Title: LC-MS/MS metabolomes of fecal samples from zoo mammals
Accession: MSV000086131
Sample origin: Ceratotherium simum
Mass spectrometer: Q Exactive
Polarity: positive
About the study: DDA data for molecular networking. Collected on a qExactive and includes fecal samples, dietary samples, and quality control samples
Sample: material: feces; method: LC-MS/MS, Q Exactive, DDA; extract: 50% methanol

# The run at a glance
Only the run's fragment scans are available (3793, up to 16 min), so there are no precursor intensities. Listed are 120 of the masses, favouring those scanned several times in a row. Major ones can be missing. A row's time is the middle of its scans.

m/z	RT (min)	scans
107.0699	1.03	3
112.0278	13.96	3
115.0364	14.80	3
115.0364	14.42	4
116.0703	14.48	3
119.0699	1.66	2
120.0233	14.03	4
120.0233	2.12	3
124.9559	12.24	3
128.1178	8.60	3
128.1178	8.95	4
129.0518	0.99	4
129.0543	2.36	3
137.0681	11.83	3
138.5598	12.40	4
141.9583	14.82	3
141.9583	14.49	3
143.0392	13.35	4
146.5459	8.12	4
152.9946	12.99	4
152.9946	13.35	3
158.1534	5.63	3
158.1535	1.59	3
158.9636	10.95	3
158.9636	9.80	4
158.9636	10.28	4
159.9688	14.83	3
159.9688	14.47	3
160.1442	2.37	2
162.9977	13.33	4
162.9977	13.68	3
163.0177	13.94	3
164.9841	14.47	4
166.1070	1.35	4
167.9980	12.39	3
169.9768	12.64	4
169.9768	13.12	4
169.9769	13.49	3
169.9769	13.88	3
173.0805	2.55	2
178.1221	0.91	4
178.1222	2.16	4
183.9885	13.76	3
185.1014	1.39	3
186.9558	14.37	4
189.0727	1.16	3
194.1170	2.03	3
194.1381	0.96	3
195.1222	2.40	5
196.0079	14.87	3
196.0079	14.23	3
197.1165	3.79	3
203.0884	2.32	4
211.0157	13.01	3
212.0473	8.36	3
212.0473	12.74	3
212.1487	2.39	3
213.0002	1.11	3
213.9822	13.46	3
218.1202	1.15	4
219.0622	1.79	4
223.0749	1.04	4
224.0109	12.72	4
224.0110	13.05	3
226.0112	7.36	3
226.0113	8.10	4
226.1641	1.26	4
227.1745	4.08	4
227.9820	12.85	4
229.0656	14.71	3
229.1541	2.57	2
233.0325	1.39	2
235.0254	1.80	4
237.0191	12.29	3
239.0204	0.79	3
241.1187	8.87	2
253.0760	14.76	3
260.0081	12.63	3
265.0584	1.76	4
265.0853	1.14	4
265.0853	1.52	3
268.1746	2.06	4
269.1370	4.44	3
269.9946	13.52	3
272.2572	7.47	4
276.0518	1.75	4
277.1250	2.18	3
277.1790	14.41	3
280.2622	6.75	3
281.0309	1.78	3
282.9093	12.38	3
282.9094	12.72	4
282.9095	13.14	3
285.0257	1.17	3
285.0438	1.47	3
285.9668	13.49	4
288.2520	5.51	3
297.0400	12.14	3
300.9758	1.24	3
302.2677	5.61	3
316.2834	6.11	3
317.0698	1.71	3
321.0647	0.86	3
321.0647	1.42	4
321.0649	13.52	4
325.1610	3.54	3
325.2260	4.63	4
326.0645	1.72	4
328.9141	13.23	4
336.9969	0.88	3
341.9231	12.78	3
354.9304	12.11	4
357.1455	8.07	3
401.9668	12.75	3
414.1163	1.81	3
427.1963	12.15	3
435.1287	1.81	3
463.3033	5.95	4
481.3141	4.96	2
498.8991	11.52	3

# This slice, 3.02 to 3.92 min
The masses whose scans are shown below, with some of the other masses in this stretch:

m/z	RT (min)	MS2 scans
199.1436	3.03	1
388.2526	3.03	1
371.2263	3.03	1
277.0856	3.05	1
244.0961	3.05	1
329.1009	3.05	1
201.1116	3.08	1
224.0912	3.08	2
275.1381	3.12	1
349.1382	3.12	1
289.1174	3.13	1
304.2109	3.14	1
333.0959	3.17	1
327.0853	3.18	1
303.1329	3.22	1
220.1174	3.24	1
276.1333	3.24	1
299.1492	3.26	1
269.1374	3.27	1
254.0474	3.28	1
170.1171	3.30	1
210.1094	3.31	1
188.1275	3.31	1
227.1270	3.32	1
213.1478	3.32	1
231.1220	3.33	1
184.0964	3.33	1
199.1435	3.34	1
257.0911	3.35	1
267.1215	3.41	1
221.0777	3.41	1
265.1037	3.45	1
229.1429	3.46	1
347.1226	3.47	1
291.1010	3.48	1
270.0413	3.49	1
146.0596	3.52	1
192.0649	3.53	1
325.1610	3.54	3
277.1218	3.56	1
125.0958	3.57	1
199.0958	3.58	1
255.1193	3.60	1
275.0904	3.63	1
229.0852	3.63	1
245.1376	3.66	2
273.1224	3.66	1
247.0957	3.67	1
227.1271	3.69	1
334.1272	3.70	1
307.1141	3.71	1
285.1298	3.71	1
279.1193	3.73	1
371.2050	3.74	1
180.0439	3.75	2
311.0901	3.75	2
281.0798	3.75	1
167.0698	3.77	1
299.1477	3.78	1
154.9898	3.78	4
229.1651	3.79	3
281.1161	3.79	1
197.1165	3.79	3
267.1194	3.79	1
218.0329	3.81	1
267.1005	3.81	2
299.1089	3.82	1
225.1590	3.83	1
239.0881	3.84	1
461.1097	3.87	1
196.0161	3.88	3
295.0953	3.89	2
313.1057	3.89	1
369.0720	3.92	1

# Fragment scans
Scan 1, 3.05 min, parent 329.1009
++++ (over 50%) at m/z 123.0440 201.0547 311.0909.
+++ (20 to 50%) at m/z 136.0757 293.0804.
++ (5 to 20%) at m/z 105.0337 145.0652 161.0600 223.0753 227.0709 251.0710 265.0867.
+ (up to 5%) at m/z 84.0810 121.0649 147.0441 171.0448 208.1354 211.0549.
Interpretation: Likely formula C18H16O6 ([M+H]+, ion C18H17O6+).
Peaks:
  105.0337 C7H5O+
  123.0440 C7H7O2+
  145.0652 C10H9O+ (C8H8O5 lost)
  147.0441 C9H7O2+ (C9H10O4 lost)
  161.0600 C10H9O2+ (C8H8O4 lost)
  201.0547 C12H9O3+ (C6H8O3 lost)
  223.0753 C15H11O2+ (C3H6O4 lost)
  227.0709 C14H11O3+ (C4H6O3 lost)
  251.0710 C16H11O3+ (C2H6O3 lost)
  265.0867 C17H13O3+ (CH2O2 + H2O lost)
  293.0804 C18H13O4+ (2 H2O lost)
  311.0909 C18H15O5+ (H2O lost)

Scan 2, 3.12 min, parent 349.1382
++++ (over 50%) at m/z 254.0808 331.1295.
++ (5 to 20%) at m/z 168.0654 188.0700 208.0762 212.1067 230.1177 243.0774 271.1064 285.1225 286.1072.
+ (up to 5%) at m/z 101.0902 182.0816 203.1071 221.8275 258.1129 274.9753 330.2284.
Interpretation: Likely formula C17H20N2O6 ([M+H]+, ion C17H21N2O6+).
Peaks:
  168.0654 C8H10NO3+ (C9H11NO3 lost)
  188.0700 C11H10NO2+ (C6H11NO4 lost)
  208.0762 C14H10NO+
  212.1067 C14H14NO+ (C3H7NO5 lost)
  230.1177 C14H16NO2+ (C3H5NO4 lost)
  254.0808 C15H12NO3+
  258.1129 C15H16NO3+ (C2H5NO3 lost)
  285.1225 C16H17N2O3+ (CH2O2 + H2O lost)
  286.1072 C16H16NO4+ (CH5NO2 lost)
  331.1295 C17H19N2O5+ (H2O lost)

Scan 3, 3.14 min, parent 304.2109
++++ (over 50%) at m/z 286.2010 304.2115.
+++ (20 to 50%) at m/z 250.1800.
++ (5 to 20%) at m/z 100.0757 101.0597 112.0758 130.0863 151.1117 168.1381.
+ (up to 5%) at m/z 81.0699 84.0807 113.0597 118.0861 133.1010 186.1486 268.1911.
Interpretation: Likely formula C15H29NO5 ([M+H]+, ion C15H30NO5+).
Peaks:
  81.0699 C6H9+
  84.0807 C5H10N+
  100.0757 C5H10NO+
  101.0597 C5H9O2+
  112.0758 C6H10NO+ (C9H20O4 lost)
  130.0863 C6H12NO2+ (C9H18O3 lost)
  133.1010 C10H13+
  151.1117 C10H15O+
  168.1381 C10H18NO+ (C5H12O4 lost)
  186.1486 C10H20NO2+ (C5H10O3 lost)
  250.1800 C15H24NO2+ (3 H2O lost)
  268.1911 C15H26NO3+ (2 H2O lost)
  286.2010 C15H28NO4+ (H2O lost)
  304.2115 precursor

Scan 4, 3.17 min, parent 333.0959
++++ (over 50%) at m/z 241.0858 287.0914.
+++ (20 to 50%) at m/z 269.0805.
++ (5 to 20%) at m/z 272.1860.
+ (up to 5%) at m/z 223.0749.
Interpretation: Likely formula C17H16O7 ([M+H]+, ion C17H17O7+).
Peaks:
  241.0858 C15H13O3+ (C2H4O4 lost)
  269.0805 C16H13O4+ (CH2O2 + H2O lost)
  287.0914 C16H15O5+ (CH2O2 lost)

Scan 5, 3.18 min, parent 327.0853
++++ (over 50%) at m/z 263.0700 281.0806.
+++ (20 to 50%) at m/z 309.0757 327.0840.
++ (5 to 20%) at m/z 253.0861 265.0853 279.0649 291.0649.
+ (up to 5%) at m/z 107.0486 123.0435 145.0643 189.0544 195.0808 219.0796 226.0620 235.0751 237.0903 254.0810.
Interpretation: Likely formula C18H14O6 ([M+H]+, ion C18H15O6+).
Peaks:
  253.0861 C16H13O3+ (C2H2O3 lost)
  263.0700 C17H11O3+ (CH2O2 + H2O lost)
  265.0853 C17H13O3+ (CH2O3 lost)
  279.0649 C17H11O4+ (CH4O2 lost)
  281.0806 C17H13O4+ (CH2O2 lost)
  291.0649 C18H11O4+ (2 H2O lost)
  309.0757 C18H13O5+ (H2O lost)
  327.0840 precursor

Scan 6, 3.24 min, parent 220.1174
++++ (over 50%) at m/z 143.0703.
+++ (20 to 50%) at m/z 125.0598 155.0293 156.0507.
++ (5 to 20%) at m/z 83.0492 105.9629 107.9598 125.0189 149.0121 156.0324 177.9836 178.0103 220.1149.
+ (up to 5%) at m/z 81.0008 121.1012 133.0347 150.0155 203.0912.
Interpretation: Likely formula C9H14O5 ([M+NH4]+, ion C9H18NO5+).
Peaks:
  83.0492 C5H7O+ (C4H11NO4 lost)
  125.0598 C7H9O2+
  143.0703 C7H11O3+ (C2H7NO2 lost)

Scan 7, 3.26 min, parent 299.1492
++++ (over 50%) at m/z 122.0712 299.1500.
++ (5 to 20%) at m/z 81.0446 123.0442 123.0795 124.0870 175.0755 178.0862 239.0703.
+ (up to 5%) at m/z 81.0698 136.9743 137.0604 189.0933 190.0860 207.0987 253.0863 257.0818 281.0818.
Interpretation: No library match. Formula candidates: C16H19N4O2+ 0.80. If right, neutral C16H18N4O2, [M+H]+. Under C16H19N4O2+: peaks explained: 190.0860 C11H12NO2+, 178.0862 C10H12NO2+, 175.0755 C11H11O2+, 124.0870 C6H10N3+, 123.0795 C8H11O+, 123.0442 C7H7O2+, 122.0712 C6H8N3+, 81.0698 C6H9+, 81.0446 C4H5N2+.

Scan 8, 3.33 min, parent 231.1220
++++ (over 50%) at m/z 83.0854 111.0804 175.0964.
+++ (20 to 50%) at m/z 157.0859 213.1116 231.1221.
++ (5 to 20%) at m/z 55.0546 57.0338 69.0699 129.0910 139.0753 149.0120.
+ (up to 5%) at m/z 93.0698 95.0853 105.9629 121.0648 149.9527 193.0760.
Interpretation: The ion is C11H19O5+.
Peaks:
  55.0546 C4H7+ (C7H12O5 lost)
  57.0338 C3H5O+ (C8H14O4 lost)
  69.0699 C5H9+ (C6H10O5 lost)
  83.0854 C6H11+ (C5H8O5 lost)
  93.0698 C7H9+ (C4H10O5 lost)
  95.0853 C7H11+ (C4H8O5 lost)
  111.0804 C7H11O+ (C4H8O4 lost)
  121.0648 C8H9O+
  129.0910 C7H13O2+ (C4H6O3 lost)
  139.0753 C8H11O2+ (C3H8O3 lost)
  157.0859 C8H13O3+ (C3H6O2 lost)
  175.0964 C8H15O4+ (C3H4O lost)
  213.1116 C11H17O4+ (H2O lost)
  231.1221 precursor
Candidates for C11H18O5 [M+H]+, with the chance of each:
  8-(oxiran-2-ylmethoxy)-8-oxooctanoic acid, O=C(O)CCCCCCC(=O)OCC1CO1 (24%)
  O=C1CCCCCCC(=O)OC(CO)CO1 (in silico) (3%)
  something else (73%)

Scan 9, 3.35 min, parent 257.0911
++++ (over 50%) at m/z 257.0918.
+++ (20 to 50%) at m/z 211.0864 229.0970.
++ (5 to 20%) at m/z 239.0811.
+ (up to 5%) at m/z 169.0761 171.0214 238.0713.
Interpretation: The ion is C14H13N2O3+.
Peaks:
  211.0864 C13H11N2O+ (CH2O2 lost)
  229.0970 C13H13N2O2+ (CO lost)
  239.0811 C14H11N2O2+ (H2O lost)
  257.0918 precursor

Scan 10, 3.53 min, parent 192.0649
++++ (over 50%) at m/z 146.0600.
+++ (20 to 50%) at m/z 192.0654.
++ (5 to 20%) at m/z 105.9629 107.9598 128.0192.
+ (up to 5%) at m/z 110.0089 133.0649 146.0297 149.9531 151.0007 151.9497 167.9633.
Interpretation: Likely formula C10H9NO3 ([M+H]+, ion C10H10NO3+). Class: Indoles and derivatives.
Peaks:
  146.0600 C9H8NO+ (CH2O2 lost)
  192.0654 precursor
Candidates for C10H9NO3 [M+H]+, with the chance of each:
  5-hydroxyindole-3-acetic acid, O=C(O)Cc1c[nH]c2ccc(O)cc12 (21%)
  (2-oxo-2,3-dihydro-1H-indol-3-yl)acetic acid, O=C(O)CC1C(O)=Nc2ccccc21 (9%)
  something else (70%)

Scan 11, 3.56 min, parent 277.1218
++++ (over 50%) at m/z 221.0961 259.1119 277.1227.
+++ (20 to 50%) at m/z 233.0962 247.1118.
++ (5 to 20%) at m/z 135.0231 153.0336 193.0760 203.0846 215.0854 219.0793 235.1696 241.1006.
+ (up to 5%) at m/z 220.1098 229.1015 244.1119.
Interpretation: Ion formula probably C19H17O2+.
Peaks:
  203.0846 C16H11+ (C3H6O2 lost)
  215.0854 C17H11+ (C2H6O2 lost)
  221.0961 C16H13O+ (C3H4O lost)
  233.0962 C17H13O+ (C2H4O lost)
  241.1006 C19H13+ (2 H2O lost)
  247.1118 C18H15O+ (CH2O lost)
  259.1119 C19H15O+ (H2O lost)
  277.1227 precursor

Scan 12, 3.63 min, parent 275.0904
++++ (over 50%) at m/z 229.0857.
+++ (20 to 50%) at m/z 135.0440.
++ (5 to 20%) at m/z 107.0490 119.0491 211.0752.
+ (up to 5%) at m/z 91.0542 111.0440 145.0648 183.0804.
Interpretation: Likely formula C15H14O5 ([M+H]+, ion C15H15O5+). Class: Stilbenes.
Peaks:
  107.0490 C7H7O+ (C8H8O4 lost)
  119.0491 C8H7O+ (C7H8O4 lost)
  135.0440 C8H7O2+ (C7H8O3 lost)
  183.0804 C13H11O+ (C2H4O4 lost)
  211.0752 C14H11O2+ (CH2O2 + H2O lost)
  229.0857 C14H13O3+ (CH2O2 lost)

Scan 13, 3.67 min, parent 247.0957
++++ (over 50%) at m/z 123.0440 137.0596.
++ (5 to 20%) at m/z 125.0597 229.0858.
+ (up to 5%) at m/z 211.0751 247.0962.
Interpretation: Likely formula C14H14O4 ([M+H]+, ion C14H15O4+).
Peaks:
  123.0440 C7H7O2+ (C7H8O2 lost)
  125.0597 C7H9O2+ (C7H6O2 lost)
  137.0596 C8H9O2+ (C6H6O2 lost)
  229.0858 C14H13O3+ (H2O lost)
  247.0962 precursor
Candidates for C14H14O4 [M+H]+, with the chance of each:
  5-[2-(3,5-dihydroxyphenyl)ethyl]benzene-1,3-diol, Oc1cc(O)cc(CCc2cc(O)cc(O)c2)c1 (14%)
  4-[2-(3,5-dihydroxyphenyl)ethyl]benzene-1,3-diol, Oc1cc(O)cc(CCc2ccc(O)cc2O)c1 (10%)
  Oc1cc(O)cc(CCc2ccc(O)c(O)c2)c1 (8%)
  something else (68%)

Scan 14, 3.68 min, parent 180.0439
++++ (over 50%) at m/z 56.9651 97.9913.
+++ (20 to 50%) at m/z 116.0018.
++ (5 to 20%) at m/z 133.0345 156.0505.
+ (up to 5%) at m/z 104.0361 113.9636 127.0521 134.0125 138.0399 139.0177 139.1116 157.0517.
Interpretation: Reads as calcium adduct ion (CaC6H10N3O+).

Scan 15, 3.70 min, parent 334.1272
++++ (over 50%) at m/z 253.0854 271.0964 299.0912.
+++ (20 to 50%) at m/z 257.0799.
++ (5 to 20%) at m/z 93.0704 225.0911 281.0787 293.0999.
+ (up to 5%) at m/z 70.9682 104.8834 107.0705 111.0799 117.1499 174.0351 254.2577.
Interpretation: The ion is C17H20NO6+.
Peaks:
  93.0704 C7H9+
  111.0799 C7H11O+
  225.0911 C15H13O2+ (C2H7NO4 lost)
  253.0854 C16H13O3+
  257.0799 C15H13O4+ (C2H7NO2 lost)
  271.0964 C16H15O4+ (CH5NO2 lost)
  299.0912 C17H15O5+ (H2O + NH3 lost)

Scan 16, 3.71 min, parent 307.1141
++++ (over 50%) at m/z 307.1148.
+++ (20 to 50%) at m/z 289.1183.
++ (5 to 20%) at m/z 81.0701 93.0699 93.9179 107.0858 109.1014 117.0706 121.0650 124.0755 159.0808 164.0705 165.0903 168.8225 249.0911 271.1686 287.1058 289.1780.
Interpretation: Ion formula probably C14H20NaO6+. Another ion of the same compound would help confirm this.

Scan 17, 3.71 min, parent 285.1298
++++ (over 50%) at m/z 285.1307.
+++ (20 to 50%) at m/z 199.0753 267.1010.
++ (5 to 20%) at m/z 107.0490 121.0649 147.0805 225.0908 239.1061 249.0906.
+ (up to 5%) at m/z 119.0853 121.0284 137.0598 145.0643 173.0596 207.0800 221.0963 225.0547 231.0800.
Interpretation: Reads as calcium adduct ion (CaC12H25N2OS+).

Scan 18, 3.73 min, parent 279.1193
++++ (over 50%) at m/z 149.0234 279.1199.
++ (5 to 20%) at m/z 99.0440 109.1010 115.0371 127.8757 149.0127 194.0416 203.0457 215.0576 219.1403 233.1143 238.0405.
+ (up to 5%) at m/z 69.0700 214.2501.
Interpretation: Ion formula probably C13H20NaO5+. Another ion of the same compound would help confirm this.
Peaks:
  69.0700 C5H9+
  99.0440 C5H7O2+ (C8H13NaO3 lost)
  109.1010 C8H13+ (C5H7NaO5 lost)
  115.0371 C3H8NaO3+ (C10H12O2 lost)
  149.0234 C8H5O3+
  233.1143 C12H18NaO3+ (CH2O2 lost)
  279.1199 precursor

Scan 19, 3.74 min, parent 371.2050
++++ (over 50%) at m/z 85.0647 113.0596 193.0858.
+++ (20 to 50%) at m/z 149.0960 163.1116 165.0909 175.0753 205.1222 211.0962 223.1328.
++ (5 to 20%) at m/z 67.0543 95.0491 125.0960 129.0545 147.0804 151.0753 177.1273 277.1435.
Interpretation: The ion is C19H31O7+.
Peaks:
  67.0543 C5H7+
  85.0647 C5H9O+
  95.0491 C6H7O+
  113.0596 C6H9O2+
  125.0960 C8H13O+
  129.0545 C6H9O3+
  147.0804 C10H11O+
  149.0960 C10H13O+
  151.0753 C9H11O2+
  163.1116 C11H15O+
  165.0909 C10H13O2+
  175.0753 C11H11O2+
  177.1273 C12H17O+ (C7H14O6 lost)
  193.0858 C11H13O3+ (C8H18O4 lost)
  205.1222 C13H17O2+ (C6H14O5 lost)
  211.0962 C11H15O4+ (C8H16O3 lost)
  223.1328 C13H19O3+ (C6H12O4 lost)
  277.1435 C16H21O4+

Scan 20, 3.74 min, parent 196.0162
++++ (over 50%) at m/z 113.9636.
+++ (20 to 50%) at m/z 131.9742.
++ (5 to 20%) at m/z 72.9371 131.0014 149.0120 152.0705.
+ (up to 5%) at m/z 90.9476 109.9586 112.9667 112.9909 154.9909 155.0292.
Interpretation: Reads as iron adduct ion (FeC6H10N3O+).

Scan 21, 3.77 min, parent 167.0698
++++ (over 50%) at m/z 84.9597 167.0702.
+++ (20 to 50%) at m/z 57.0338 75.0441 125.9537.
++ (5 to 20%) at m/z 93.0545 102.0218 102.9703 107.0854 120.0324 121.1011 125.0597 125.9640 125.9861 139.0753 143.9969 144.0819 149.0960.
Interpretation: The ion is C9H11O3+. This scan alone may not settle the call. Much of the strong signal is not assigned to this ion.

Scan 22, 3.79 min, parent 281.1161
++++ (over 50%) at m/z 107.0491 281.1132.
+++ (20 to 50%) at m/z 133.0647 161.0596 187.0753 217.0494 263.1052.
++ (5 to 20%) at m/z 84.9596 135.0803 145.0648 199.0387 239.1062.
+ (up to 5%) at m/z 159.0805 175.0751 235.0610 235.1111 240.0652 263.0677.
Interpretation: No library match. Formula: undetermined. Precursor loses C2H2O to 239.1062. Small ions: 135.0803 C9H11O+, 107.0491 C7H7O+.

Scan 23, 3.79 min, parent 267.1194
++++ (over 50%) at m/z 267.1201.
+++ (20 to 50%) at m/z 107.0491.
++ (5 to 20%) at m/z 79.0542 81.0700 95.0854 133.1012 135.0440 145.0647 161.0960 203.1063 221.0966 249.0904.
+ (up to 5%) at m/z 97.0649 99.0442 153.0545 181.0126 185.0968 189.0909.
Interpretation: Ion formula probably C12H20NaO5+.
Peaks:
  79.0542 C6H7+ (C6H13NaO5 lost)
  81.0700 C6H9+ (C6H11NaO5 lost)
  95.0854 C7H11+ (C5H9NaO5 lost)
  97.0649 C6H9O+ (C6H11NaO4 lost)
  99.0442 C5H7O2+ (C7H13NaO3 lost)
  107.0491 C7H7O+
  133.1012 C10H13+
  135.0440 C8H7O2+
  145.0647 C10H9O+
  153.0545 C8H9O3+
  161.0960 C11H13O+
  189.0909 C12H13O2+
  267.1201 precursor

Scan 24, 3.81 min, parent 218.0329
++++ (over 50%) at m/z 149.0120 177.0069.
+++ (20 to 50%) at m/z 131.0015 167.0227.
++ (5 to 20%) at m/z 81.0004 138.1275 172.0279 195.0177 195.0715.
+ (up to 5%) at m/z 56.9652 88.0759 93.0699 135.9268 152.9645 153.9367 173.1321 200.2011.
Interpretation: Likely metal adduct ion.

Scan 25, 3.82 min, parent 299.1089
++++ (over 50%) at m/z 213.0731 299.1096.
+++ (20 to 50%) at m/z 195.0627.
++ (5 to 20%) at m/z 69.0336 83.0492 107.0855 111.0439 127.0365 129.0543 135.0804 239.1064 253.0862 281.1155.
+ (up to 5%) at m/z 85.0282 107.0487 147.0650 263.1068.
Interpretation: [M+Na]+ of C12H20O7; best candidate, uncertain: 3R-[3R-(3R-Hydroxybutyryloxy)-butyryloxy)buteric acid, CC(O)CC(=O)OC(C)CC(=O)OC(C)CC(=O)O.
Peaks:
  69.0336 C4H5O+
  83.0492 C5H7O+
  85.0282 C4H5O2+
  107.0487 C7H7O+
  107.0855 C8H11+ (C4H9NaO7 lost)
  111.0439 C6H7O2+ (C6H13NaO5 lost)
  127.0365 C4H8NaO3+ (C8H12O4 lost)
  129.0543 C6H9O3+ (C6H11NaO4 lost)
  135.0804 C9H11O+
  147.0650 C6H11O4+ (C6H9NaO3 lost)
  195.0627 C8H12NaO4+ (C4H8O3 lost)
  213.0731 C8H14NaO5+ (C4H6O2 lost)
  299.1096 precursor
Candidates for C12H20O7 [M+Na]+, with the chance of each:
  3R-[3R-(3R-Hydroxybutyryloxy)-butyryloxy)buteric acid, CC(O)CC(=O)OC(C)CC(=O)OC(C)CC(=O)O (70%)
  something else (30%)

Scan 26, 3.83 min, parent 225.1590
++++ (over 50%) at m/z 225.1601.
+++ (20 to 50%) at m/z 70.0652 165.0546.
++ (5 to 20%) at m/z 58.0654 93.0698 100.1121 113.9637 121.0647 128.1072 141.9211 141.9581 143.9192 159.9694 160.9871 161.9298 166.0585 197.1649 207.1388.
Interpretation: Ion formula probably C12H21N2O2+. Another ion of the same compound would help confirm this.

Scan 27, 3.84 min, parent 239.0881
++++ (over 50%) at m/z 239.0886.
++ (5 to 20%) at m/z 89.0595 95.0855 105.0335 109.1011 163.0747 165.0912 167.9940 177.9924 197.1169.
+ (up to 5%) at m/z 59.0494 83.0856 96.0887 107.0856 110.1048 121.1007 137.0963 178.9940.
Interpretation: Ion formula probably C10H16NaO5+. This spectrum alone may not be enough to confirm it.
Peaks:
  59.0494 C3H7O+ (C7H9NaO4 lost)
  83.0856 C6H11+ (C4H5NaO5 lost)
  89.0595 C4H9O2+ (C6H7NaO3 lost)
  95.0855 C7H11+ (C3H5NaO5 lost)
  105.0335 C7H5O+
  107.0856 C8H11+ (C2H5NaO5 lost)
  109.1011 C8H13+ (C2H3NaO5 lost)
  121.1007 C9H13+ (CH3NaO5 lost)
  137.0963 C9H13O+ (CH3NaO4 lost)
  163.0747 C10H11O2+
  165.0912 C10H13O2+
  239.0886 precursor

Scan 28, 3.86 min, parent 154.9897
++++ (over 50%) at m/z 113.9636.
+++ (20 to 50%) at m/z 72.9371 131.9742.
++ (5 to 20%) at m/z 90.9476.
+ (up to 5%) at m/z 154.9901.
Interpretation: Likely inorganic or metal-containing ion.

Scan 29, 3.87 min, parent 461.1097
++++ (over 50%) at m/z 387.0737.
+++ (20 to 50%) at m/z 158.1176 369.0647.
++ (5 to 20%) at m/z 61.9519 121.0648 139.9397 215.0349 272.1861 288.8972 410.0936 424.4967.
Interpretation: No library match. Formula candidates: C22H22ClN2O7+ 0.13. Small ions: 158.1176 C8H16NO2+, 121.0648 C8H9O+.

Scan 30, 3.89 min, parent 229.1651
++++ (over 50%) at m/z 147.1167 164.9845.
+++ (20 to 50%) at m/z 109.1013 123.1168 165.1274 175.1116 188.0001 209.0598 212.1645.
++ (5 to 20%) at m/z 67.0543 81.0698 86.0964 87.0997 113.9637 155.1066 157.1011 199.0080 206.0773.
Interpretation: The ion is C10H21N4O2+. This scan alone may not settle the call.

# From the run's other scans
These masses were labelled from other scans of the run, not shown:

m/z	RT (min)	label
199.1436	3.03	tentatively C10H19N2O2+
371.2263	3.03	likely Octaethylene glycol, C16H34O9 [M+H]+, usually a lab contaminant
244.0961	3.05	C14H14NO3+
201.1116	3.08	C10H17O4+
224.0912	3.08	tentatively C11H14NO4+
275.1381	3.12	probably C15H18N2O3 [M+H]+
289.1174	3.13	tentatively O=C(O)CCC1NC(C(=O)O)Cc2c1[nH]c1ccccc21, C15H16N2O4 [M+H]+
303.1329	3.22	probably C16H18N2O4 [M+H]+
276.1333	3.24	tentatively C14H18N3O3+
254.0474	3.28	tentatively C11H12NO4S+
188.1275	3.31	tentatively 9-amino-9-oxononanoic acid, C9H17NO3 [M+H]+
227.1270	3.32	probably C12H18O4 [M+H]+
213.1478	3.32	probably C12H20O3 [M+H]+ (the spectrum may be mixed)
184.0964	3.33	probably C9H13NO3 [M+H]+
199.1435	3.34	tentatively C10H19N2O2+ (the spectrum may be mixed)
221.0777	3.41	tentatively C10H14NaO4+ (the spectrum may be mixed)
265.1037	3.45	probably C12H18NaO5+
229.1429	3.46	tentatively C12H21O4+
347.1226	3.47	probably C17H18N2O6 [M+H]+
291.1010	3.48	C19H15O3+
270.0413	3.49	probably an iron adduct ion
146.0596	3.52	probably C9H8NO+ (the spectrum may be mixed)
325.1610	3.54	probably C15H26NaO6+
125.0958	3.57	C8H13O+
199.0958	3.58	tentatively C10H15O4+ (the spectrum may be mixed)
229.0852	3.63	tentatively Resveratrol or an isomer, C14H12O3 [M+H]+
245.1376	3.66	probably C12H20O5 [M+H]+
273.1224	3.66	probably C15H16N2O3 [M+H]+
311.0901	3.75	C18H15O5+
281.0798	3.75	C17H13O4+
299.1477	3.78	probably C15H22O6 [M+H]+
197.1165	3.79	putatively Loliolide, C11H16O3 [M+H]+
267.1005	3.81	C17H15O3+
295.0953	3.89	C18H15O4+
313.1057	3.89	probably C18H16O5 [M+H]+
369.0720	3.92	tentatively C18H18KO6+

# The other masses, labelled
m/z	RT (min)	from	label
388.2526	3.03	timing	probably [M+NH4]+ of the molecule that gives 371.2263 (likely Octaethylene glycol), usually a lab contaminant
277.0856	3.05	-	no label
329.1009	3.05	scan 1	probably C18H16O6 [M+H]+
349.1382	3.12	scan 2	probably C17H20N2O6 [M+H]+
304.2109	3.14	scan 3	probably C15H29NO5 [M+H]+
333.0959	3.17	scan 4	probably C17H16O7 [M+H]+
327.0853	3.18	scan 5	probably C18H14O6 [M+H]+
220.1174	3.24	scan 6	probably C9H14O5 [M+NH4]+
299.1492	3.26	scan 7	no label
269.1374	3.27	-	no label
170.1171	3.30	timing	probably [M+H-H2O]+ of the molecule that gives 188.1275 (tentatively 9-amino-9-oxononanoic acid)
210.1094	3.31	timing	probably [M+Na]+ of the molecule that gives 188.1275 (tentatively 9-amino-9-oxononanoic acid)
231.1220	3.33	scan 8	C11H19O5+
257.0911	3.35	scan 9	C14H13N2O3+
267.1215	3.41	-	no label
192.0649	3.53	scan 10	probably C10H9NO3 [M+H]+
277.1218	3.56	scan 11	tentatively C19H17O2+
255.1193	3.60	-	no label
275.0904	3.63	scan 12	probably C15H14O5 [M+H]+
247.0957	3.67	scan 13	probably C14H14O4 [M+H]+
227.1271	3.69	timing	probably [M+H-H2O]+ of the molecule that gives 245.1376 (C12H20O5)
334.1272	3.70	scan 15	C17H20NO6+
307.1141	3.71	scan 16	tentatively C14H20NaO6+
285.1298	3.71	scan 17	probably a calcium adduct ion
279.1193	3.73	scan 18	tentatively C13H20NaO5+
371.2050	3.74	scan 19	C19H31O7+
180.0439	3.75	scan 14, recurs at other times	probably a calcium adduct ion (perhaps background, or a peak's tail)
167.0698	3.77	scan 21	probably C9H11O3+ (the spectrum may be mixed)
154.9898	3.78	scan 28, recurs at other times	probably an inorganic or metal-containing ion (perhaps background, or a peak's tail)
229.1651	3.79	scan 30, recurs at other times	probably C10H21N4O2+ (perhaps background, or a peak's tail)
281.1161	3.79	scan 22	no label
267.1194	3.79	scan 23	tentatively C12H20NaO5+
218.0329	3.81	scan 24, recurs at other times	probably a metal adduct ion (perhaps background, or a peak's tail)
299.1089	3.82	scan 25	tentatively 3R-[3R-(3R-Hydroxybutyryloxy)-butyryloxy)buteric acid, C12H20O7 [M+Na]+
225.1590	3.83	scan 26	tentatively C12H21N2O2+
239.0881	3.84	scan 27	tentatively C10H16NaO5+
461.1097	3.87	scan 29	no label
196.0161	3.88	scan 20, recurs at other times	probably an iron adduct ion (perhaps background, or a peak's tail)

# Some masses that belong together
- At 3.03 min, 2 masses probably come from one molecule, likely Octaethylene glycol (C16H34O9), usually a lab contaminant: 371.2263 [M+H]+ and 388.2526 [M+NH4]+.
- At 3.31 min, 3 masses probably come from one molecule, tentatively 9-amino-9-oxononanoic acid (C9H17NO3): 188.1275 [M+H]+, 210.1094 [M+Na]+ and 170.1171 [M+H-H2O]+.
- At 3.66 min, 2 masses probably come from one molecule, C12H20O5: 245.1376 [M+H]+ and 227.1271 [M+H-H2O]+.